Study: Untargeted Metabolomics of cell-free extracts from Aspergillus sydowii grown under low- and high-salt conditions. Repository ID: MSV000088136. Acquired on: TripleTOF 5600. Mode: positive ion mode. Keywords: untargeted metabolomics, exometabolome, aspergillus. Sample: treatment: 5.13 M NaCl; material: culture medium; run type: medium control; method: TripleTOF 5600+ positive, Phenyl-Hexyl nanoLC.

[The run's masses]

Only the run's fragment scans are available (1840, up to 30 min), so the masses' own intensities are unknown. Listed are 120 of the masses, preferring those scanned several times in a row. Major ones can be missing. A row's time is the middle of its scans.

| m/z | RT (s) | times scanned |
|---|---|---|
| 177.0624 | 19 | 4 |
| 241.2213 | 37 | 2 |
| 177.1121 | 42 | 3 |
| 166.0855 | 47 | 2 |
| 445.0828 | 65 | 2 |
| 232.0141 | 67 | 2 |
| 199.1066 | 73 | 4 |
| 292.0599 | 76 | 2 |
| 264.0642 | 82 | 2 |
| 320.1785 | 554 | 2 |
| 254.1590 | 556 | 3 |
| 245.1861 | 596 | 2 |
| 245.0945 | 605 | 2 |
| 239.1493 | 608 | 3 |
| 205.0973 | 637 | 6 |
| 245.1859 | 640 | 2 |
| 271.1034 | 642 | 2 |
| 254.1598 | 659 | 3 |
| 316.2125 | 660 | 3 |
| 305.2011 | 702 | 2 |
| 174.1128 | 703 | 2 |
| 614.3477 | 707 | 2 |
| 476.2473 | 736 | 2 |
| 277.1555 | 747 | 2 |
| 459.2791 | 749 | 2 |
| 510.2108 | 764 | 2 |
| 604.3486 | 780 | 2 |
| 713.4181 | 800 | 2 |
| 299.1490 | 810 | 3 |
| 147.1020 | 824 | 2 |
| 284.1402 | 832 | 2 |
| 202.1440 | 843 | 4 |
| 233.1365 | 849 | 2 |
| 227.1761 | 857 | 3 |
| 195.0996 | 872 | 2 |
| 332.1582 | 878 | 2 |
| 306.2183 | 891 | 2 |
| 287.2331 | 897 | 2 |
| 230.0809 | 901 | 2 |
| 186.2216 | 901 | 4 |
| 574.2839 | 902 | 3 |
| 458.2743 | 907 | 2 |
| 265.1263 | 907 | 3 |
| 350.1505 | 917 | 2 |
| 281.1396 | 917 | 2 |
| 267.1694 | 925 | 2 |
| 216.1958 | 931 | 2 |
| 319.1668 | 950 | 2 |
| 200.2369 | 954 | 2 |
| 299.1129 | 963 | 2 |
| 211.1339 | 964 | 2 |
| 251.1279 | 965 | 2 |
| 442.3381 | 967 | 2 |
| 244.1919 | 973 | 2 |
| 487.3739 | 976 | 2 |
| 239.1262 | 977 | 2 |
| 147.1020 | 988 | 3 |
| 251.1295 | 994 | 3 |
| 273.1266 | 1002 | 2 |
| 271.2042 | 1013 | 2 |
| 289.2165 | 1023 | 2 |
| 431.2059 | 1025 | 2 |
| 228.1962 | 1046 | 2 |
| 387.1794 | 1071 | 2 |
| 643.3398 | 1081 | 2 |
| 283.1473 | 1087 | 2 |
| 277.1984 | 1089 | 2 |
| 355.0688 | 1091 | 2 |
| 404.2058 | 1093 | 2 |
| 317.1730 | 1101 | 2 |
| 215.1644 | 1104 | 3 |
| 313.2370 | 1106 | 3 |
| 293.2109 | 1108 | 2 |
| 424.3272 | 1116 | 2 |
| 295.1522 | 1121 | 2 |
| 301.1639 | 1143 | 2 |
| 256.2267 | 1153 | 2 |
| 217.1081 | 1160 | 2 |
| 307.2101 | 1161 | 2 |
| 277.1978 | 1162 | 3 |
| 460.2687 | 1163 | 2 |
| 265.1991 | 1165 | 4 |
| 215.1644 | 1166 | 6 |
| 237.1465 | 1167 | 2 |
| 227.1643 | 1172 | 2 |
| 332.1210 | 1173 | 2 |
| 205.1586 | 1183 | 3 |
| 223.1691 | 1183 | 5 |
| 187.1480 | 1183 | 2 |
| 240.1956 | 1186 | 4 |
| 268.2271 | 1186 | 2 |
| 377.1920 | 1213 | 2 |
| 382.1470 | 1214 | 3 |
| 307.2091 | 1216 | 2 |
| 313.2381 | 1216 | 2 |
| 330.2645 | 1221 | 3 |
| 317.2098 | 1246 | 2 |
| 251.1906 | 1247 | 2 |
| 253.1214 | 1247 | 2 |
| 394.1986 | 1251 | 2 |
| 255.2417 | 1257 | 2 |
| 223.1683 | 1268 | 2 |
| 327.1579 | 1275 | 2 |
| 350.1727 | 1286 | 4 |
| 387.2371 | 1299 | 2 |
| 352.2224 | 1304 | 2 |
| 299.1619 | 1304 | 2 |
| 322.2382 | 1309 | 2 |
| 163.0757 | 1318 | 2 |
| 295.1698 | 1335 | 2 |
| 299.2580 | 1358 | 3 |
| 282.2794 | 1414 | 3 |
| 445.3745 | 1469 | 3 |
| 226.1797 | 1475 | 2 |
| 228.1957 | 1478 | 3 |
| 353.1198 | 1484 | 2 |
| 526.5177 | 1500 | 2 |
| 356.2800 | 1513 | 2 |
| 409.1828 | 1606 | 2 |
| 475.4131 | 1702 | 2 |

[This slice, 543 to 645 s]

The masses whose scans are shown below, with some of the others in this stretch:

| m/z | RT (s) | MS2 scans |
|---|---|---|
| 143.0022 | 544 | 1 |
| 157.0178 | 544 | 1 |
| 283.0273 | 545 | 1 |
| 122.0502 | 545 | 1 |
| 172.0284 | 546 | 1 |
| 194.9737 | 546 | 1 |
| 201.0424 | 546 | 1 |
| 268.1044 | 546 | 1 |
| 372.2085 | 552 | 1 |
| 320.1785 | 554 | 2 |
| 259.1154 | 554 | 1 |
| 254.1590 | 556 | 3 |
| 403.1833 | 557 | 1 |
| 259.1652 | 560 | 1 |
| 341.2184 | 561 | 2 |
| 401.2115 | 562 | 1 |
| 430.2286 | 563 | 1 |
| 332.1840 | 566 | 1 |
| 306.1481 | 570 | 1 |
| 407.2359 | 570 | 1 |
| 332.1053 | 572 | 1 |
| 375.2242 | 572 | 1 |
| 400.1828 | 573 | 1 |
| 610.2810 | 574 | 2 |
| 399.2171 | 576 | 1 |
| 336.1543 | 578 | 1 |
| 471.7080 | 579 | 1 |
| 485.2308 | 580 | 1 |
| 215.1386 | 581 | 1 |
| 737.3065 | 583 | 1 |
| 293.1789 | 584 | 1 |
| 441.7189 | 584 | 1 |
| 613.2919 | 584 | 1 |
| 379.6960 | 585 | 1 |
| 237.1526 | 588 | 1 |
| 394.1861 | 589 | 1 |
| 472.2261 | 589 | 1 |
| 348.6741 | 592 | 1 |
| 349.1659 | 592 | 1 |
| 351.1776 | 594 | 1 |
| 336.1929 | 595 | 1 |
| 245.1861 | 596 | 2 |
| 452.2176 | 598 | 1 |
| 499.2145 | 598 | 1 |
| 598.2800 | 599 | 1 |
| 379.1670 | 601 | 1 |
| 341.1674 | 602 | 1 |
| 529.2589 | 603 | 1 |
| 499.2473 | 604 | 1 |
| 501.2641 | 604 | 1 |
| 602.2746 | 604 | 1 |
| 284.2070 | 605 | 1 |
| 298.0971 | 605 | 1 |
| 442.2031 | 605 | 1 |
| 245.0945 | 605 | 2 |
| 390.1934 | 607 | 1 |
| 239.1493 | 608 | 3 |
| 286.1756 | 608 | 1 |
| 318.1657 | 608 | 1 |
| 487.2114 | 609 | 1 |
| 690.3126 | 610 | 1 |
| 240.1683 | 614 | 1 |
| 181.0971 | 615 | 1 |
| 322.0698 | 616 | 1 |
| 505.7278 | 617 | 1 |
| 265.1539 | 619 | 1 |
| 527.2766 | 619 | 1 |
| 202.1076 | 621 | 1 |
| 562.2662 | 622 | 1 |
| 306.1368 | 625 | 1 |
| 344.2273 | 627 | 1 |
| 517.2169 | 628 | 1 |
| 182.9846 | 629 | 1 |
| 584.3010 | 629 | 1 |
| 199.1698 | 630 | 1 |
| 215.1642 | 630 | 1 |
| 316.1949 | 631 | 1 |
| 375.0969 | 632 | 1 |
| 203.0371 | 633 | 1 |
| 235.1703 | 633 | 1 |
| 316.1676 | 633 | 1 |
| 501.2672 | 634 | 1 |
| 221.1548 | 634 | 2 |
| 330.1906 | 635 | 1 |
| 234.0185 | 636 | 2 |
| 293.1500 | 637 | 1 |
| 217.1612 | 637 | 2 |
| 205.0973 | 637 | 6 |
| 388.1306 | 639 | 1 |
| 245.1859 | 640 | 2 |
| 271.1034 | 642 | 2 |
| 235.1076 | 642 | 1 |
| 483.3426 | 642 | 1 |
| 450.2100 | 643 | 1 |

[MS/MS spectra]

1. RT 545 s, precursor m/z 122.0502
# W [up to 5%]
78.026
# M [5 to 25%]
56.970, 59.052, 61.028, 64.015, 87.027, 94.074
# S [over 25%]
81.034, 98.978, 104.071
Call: No confident formula. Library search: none.

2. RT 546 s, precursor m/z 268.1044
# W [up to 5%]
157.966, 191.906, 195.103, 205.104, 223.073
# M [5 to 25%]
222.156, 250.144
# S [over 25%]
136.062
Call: Mass differences fit C5H8O4 to 136.062. Tentative formulas, best first: C9H18NO8+, score 0.11. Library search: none.

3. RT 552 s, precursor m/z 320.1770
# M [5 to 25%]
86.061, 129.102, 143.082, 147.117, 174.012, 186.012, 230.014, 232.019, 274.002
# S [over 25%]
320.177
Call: Fragments with one fitting formula: 86.061 C4H8NO+. No confident formula. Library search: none.

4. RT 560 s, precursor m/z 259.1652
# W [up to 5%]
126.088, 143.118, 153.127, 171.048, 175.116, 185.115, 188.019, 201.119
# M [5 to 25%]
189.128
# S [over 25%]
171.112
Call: Best ion formula, uncertain: C12H23N2O4+. Confidence 0.51.
Peak assignments:
  m/z 171.112 C8H15N2O2+ (C4H8O2 lost)

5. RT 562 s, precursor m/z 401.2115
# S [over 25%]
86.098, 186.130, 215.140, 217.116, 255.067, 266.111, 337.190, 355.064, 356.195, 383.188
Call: Fragments with one fitting formula: 86.098 C5H12N+. No confident formula. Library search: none.

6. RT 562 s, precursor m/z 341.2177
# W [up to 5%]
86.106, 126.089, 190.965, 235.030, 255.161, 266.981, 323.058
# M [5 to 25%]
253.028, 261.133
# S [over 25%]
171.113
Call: The ion at 171.113 would be the monomer if this is a proton-bound dimer. Tentative formulas, best first: C16H29N4O4+, score 0.12. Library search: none.

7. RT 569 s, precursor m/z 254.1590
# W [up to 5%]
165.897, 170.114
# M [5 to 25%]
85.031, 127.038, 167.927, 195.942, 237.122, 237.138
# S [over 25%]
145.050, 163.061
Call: Best ion formula, uncertain: C10H24NO6+. This scan alone may not settle the call. Much of the strong signal is not assigned to this ion.

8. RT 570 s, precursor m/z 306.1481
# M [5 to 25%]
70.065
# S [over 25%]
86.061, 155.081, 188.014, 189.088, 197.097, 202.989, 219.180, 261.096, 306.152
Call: Fragments with one fitting formula: 86.061 C4H8NO+, 70.065 C4H8N+. No confident formula. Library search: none.

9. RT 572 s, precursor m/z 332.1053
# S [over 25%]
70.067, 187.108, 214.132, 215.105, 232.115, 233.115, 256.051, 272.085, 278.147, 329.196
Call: Mass differences fit C2H4O2 to 272.085. Fragments with one fitting formula: 70.067 C4H8N+. No confident formula. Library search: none.

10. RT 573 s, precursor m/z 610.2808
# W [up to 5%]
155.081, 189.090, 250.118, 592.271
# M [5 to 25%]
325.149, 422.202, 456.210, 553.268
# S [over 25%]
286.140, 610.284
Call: Tentatively NCC(=O)N1CCCC1C(=O)N1CC(O)CC1C(=O)NCC(=O)N1CCCC1C(=O)N1CC(O)CC1C(=O)NCC(=O)O or a related isomer (C26H39N7O10, [M+H]+). Confidence 0.65.
Peak assignments:
  m/z 155.081 C7H11N2O2+
  m/z 250.118 C12H16N3O3+
  m/z 553.268 C24H37N6O9+ (C2H3NO lost)
  m/z 592.271 C26H38N7O9+ (H2O lost)
  m/z 610.284 precursor

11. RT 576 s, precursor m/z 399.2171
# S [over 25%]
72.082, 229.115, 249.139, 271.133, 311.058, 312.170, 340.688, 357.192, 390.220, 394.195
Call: Fragments with one fitting formula: 72.082 C4H10N+. No confident formula. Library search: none.

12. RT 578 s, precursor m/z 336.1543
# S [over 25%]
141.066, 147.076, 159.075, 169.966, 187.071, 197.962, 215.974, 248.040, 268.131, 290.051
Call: No confident formula. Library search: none.

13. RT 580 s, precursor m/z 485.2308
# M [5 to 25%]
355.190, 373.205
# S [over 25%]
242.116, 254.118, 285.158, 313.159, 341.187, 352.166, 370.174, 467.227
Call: C20H33N6O8+; most likely C20H32N6O8 as [M+H]+. No structure assigned. This scan alone may not settle the call. Confidence 0.82.
Structure candidates for C20H32N6O8 [M+H]+, most likely first:
  CC(NC(=O)C1CCCN1C(=O)CNC(=O)C(N)CO)C(=O)NCC(=O)N1CCCC1C(=O)O (in silico) 0.18
  something else 0.82
Peak assignments:
  m/z 254.118 C16H16NO2+
  m/z 313.159 C11H25N2O8+
  m/z 370.174 C15H24N5O6+
  m/z 467.227 C20H31N6O7+ (H2O lost)

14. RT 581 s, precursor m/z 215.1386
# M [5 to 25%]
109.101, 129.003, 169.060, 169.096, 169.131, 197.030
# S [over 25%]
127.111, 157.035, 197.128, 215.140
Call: C10H19N2O3+; most likely C10H18N2O3 as [M+H]+. No structure assigned. Confidence 0.94.
Peak assignments:
  m/z 109.101 C8H13+
  m/z 127.111 C8H15O+ (C2H4N2O2 lost)
  m/z 169.096 C8H13N2O2+ (C2H6O lost)
  m/z 197.128 C10H17N2O2+ (H2O lost)
  m/z 215.140 precursor

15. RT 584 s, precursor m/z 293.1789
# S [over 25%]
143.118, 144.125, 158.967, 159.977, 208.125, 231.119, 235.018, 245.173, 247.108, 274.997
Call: No confident formula. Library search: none.

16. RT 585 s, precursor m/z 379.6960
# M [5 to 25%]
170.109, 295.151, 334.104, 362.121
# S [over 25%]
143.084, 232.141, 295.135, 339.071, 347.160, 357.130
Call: No confident formula. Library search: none.

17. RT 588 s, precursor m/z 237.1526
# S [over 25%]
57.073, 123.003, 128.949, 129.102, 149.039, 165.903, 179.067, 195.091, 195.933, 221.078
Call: No confident formula. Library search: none.

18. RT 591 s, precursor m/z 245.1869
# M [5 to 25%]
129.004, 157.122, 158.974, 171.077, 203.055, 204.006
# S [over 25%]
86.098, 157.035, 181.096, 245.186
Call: C12H25N2O3+; most likely C12H24N2O3 as [M+H]+. No structure assigned.

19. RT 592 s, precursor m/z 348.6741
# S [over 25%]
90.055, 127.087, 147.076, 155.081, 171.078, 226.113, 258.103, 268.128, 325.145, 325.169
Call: Fragments with one fitting formula: 147.076 C5H11N2O3+, 90.055 C3H8NO2+. No confident formula. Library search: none.

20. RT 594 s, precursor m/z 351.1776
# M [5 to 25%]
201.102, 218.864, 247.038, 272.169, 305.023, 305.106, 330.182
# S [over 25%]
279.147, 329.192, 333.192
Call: No confident formula. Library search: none.

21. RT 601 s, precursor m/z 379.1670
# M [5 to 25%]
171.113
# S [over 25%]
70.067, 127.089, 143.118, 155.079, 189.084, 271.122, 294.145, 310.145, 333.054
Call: No confident formula. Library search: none.

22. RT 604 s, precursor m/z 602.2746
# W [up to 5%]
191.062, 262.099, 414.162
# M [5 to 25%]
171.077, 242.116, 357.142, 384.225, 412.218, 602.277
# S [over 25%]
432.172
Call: C24H40N7O11+; most likely C24H39N7O11 as [M+H]+. No structure assigned. Confidence 0.94.
Peak assignments:
  m/z 171.077 C7H11N2O3+
  m/z 602.277 precursor

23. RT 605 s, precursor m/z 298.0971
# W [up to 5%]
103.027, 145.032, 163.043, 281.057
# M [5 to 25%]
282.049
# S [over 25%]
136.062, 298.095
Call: 5'-methylthioadenosine, CSCC1OC(n2cnc3c(N)ncnc32)C(O)C1O; C11H15N5O3S, [M+H]+. No standard was run. Confidence 0.94. Class: 5'-deoxyribonucleosides.
Structure candidates for C11H15N5O3S [M+H]+, most likely first:
  5'-methylthioadenosine, CSCC1OC(n2cnc3c(N)ncnc32)C(O)C1O 0.94
  something else 0.06
Peak assignments:
  m/z 136.062 C5H6N5+ protonated adenine
  m/z 298.095 precursor

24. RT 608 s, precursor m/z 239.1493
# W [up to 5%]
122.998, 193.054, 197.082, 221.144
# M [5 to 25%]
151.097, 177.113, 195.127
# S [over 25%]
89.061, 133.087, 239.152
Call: [M+H]+ of C10H22O6, probably pentaethylene glycol, OCCOCCOCCOCCOCCO. Confidence 0.87. Class: Organooxygen compounds.
Structure candidates for C10H22O6 [M+H]+, most likely first:
  pentaethylene glycol, OCCOCCOCCOCCOCCO 0.87
  something else 0.13
Peak assignments:
  m/z 89.061 C4H9O2+
  m/z 133.087 C6H13O3+
  m/z 151.097 C6H15O4+ (C4H8O2 lost)
  m/z 177.113 C8H17O4+ (C2H6O2 lost)
  m/z 239.152 precursor

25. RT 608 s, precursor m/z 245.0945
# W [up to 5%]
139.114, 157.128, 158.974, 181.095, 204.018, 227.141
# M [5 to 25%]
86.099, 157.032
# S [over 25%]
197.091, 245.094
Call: Best ion formula, uncertain: C10H17N2O3S+. This scan alone may not settle the call. Confidence 0.54.
Structure candidates for C10H16N2O3S [M+H]+, most likely first:
  CSCCC1NC(=O)C2CC(O)CN2C1=O 0.20
  CSCCC1N=C(O)C2CCC(O)N2C1=O (in silico) 0.03
  something else 0.77
Peak assignments:
  m/z 157.032 C7H9O2S+ (C3H8N2O lost)
  m/z 197.091 C9H13N2O3+ (CH4S lost)
  m/z 245.094 precursor

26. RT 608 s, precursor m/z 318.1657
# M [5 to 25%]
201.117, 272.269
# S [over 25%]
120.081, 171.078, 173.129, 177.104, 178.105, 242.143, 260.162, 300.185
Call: Fragments with one fitting formula: 120.081 C8H10N+. No confident formula. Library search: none.

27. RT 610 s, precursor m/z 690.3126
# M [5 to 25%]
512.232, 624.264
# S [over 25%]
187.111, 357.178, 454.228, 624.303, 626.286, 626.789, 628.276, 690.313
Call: Tentative formulas, best first: C35H48NO13+, score 0.17. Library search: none.

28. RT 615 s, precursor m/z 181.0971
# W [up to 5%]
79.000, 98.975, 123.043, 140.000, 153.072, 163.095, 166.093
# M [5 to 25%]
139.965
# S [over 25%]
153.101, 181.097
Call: Best ion formula, uncertain: C9H13N2O2+. Confidence 0.63.
Peak assignments:
  m/z 123.043 C7H7O2+ (C2H6N2 lost)
  m/z 153.101 C8H13N2O+ (CO lost)
  m/z 181.097 precursor

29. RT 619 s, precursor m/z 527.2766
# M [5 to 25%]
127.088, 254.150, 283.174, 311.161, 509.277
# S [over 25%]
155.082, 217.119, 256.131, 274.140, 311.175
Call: Fragments with one fitting formula: 127.088 C6H11N2O+. No confident formula. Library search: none.

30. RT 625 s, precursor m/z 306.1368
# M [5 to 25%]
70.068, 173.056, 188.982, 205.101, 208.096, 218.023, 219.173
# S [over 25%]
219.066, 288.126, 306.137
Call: Mass differences fit H2O to 288.126. Tentative formulas, best first: C16H20NO5+, score 0.57. Top candidate: [M+H]+ of C16H19NO5. Under C16H20NO5+: peaks explained: 288.126 C16H18NO4+, 219.066 C12H11O4+, 208.096 C11H14NO3+. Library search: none.

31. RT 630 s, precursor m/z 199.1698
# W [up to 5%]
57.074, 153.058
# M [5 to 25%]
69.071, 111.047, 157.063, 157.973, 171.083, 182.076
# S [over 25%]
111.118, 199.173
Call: Fragments with one fitting formula: 111.118 C8H15+, 69.071 C5H9+. Tentative formulas, best first: C12H23O2+, score 0.43. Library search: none.

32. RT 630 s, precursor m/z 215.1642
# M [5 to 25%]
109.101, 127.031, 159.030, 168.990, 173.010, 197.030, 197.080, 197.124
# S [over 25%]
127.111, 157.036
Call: Best ion formula, uncertain: C12H23O3+. This scan alone may not settle the call. Confidence 0.76.
Peak assignments:
  m/z 109.101 C8H13+
  m/z 127.111 C8H15O+ (C4H8O2 lost)

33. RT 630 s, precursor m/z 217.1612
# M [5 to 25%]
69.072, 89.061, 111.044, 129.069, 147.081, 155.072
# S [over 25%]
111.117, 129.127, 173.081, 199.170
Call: Best ion formula, uncertain: C15H21O+. Confidence 0.79.
Peak assignments:
  m/z 69.072 C5H9+
  m/z 111.117 C8H15+
  m/z 129.069 C10H9+ (C5H12O lost)
  m/z 129.127 C8H17O+ (C7H4 lost)
  m/z 147.081 C10H11O+ (C5H10 lost)

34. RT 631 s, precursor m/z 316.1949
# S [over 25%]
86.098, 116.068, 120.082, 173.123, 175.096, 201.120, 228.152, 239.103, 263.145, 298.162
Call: Tentative formulas, best first: C16H30NO3S+, score 0.08. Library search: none.

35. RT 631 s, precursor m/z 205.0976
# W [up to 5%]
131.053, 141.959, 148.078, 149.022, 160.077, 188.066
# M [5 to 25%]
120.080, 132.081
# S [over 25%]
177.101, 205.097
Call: C11H13N2O2+; most likely C11H12N2O2 as [M+H]+. No structure assigned. Confidence 0.84.
Structure candidates for C11H12N2O2 [M+H]+, most likely first:
  O=C1CNC(=O)C(Cc2ccccc2)N1 0.08
  N-(2-oxo-4-phenylpyrrolidin-3-yl)formamide, O=CNC1C(=O)NCC1c1ccccc1 0.03
  something else 0.89
Peak assignments:
  m/z 120.080 C8H10N+ (C3H3NO2 lost)
  m/z 132.081 C9H10N+ (C2H3NO2 lost)
  m/z 160.077 C10H10NO+ (CH3NO lost)
  m/z 177.101 C10H13N2O+ (CO lost)
  m/z 205.097 precursor

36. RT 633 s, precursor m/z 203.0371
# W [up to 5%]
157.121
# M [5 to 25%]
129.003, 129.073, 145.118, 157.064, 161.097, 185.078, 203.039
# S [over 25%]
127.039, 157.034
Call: Tentative formulas, best first: C8H11O4S+, score 0.13. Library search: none.

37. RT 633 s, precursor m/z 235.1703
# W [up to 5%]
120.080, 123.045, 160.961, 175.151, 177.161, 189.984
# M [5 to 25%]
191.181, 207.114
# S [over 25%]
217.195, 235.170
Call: Mass differences fit CO2 to 191.181. No confident formula. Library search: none.

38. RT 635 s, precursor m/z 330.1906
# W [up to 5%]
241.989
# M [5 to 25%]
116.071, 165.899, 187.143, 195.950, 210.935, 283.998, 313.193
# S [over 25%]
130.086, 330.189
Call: Fragments with one fitting formula: 116.071 C5H10NO2+. No confident formula. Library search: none.

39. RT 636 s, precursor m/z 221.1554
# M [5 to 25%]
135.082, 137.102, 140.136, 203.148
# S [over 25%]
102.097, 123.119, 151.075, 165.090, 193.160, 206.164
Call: Best ion formula, uncertain: C14H21O2+.

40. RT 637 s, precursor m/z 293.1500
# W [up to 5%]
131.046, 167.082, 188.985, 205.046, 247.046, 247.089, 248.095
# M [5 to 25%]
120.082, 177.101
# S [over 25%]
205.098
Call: Best ion formula, uncertain: C15H21N2O4+. Confidence 0.68.
Peak assignments:
  m/z 120.082 C8H10N+
  m/z 177.101 C10H13N2O+
  m/z 205.098 C11H13N2O2+ (C4H8O2 lost)

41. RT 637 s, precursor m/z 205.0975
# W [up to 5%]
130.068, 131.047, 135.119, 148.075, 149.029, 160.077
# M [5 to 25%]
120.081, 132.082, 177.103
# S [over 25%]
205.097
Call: C11H13N2O2+; most likely C11H12N2O2 as [M+H]+. No structure assigned. Confidence 0.85.
Structure candidates for C11H12N2O2 [M+H]+, most likely first:
  O=C1CNC(=O)C(Cc2ccccc2)N1 0.08
  N-(2-oxo-4-phenylpyrrolidin-3-yl)formamide, O=CNC1C(=O)NCC1c1ccccc1 0.03
  something else 0.89
Peak assignments:
  m/z 120.081 C8H10N+ (C3H3NO2 lost)
  m/z 132.082 C9H10N+ (C2H3NO2 lost)
  m/z 148.075 C9H10NO+ (C2H3NO lost)
  m/z 160.077 C10H10NO+ (CH3NO lost)
  m/z 177.103 C10H13N2O+ (CO lost)
  m/z 205.097 precursor

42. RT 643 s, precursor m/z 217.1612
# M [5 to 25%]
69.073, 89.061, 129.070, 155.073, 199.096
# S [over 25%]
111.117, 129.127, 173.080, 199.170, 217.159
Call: Best ion formula, uncertain: C15H21O+. Confidence 0.79.
Peak assignments:
  m/z 111.117 C8H15+
  m/z 129.070 C10H9+ (C5H12O lost)
  m/z 129.127 C8H17O+ (C7H4 lost)
  m/z 217.159 precursor

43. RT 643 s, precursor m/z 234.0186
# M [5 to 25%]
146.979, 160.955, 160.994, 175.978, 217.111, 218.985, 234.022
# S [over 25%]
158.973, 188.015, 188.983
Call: Likely inorganic or metal-containing ion. Confidence 0.80.

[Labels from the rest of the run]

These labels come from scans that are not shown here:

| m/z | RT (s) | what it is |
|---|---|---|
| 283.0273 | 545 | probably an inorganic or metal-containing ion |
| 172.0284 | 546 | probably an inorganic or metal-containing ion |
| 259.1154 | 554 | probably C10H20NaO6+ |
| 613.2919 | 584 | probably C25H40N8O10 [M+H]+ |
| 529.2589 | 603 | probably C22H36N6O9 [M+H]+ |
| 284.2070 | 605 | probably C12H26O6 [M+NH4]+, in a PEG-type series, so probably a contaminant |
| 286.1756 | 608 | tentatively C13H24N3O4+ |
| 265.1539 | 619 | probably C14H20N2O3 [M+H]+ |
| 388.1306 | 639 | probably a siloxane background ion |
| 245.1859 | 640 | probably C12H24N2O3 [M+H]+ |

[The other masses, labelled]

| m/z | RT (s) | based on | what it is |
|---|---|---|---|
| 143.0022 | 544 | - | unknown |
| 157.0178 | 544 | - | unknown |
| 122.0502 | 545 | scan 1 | unknown |
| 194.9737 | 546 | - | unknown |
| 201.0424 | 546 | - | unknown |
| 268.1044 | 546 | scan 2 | unknown |
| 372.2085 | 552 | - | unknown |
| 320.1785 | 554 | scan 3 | unknown |
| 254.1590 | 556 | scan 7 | tentatively C10H24NO6+ (the spectrum may be mixed) |
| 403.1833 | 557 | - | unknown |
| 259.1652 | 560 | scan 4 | tentatively C12H23N2O4+ |
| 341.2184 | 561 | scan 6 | unknown |
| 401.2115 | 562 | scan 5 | unknown |
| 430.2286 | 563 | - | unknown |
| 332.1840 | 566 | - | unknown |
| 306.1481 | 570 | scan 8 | unknown |
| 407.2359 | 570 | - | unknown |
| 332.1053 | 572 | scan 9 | unknown |
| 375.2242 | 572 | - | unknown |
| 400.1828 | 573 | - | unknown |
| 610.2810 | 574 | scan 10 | tentatively NCC(=O)N1CCCC1C(=O)N1CC(O)CC1C(=O)NCC(=O)N1CCCC1C(=O)N1CC(O)CC1C(=O)NCC(=O)O or an isomer, C26H39N7O10 [M+H]+ |
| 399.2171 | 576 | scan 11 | unknown |
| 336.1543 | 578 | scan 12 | unknown |
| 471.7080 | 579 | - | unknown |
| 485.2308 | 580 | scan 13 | probably C20H32N6O8 [M+H]+ |
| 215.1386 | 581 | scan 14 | probably C10H18N2O3 [M+H]+ |
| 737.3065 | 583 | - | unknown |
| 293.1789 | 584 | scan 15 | unknown |
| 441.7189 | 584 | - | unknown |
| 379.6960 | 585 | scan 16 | unknown |
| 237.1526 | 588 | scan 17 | unknown |
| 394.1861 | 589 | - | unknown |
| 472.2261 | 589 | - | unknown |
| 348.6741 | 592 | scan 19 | unknown |
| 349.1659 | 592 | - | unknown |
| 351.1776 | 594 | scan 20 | unknown |
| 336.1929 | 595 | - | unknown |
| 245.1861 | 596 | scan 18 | probably C12H24N2O3 [M+H]+ |
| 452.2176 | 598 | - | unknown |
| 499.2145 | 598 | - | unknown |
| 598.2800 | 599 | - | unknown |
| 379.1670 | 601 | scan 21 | unknown |
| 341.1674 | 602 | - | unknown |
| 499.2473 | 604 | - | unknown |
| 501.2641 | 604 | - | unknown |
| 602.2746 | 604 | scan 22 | probably C24H39N7O11 [M+H]+ |
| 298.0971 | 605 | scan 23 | 5'-methylthioadenosine, C11H15N5O3S [M+H]+ |
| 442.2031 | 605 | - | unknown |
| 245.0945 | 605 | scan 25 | tentatively C10H17N2O3S+ |
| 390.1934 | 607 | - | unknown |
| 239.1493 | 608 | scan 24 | likely pentaethylene glycol, C10H22O6 [M+H]+, usually a lab contaminant |
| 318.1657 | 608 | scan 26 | unknown |
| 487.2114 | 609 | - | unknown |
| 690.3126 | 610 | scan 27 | unknown |
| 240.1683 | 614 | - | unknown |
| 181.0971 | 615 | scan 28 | tentatively C9H13N2O2+ |
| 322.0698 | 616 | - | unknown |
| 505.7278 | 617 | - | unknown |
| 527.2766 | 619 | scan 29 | unknown |
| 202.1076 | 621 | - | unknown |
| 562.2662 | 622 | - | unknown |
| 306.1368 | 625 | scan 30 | unknown |
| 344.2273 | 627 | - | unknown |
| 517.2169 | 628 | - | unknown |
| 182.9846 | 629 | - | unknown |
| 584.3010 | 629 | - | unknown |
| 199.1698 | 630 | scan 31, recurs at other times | unknown (perhaps background, or a peak's tail) |
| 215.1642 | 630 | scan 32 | tentatively C12H23O3+ |
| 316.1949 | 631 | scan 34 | unknown |
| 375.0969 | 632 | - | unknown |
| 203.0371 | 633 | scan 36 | unknown |
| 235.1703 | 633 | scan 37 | unknown |
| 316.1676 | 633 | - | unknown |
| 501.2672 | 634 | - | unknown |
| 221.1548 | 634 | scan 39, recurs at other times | tentatively C14H21O2+ (perhaps background, or a peak's tail) |
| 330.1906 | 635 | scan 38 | unknown |
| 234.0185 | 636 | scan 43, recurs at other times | probably an inorganic or metal-containing ion (perhaps background, or a peak's tail) |
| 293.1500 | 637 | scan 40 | tentatively C15H21N2O4+ |
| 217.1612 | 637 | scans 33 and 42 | tentatively C15H21O+ |
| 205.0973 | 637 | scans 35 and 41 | probably C11H12N2O2 [M+H]+ |
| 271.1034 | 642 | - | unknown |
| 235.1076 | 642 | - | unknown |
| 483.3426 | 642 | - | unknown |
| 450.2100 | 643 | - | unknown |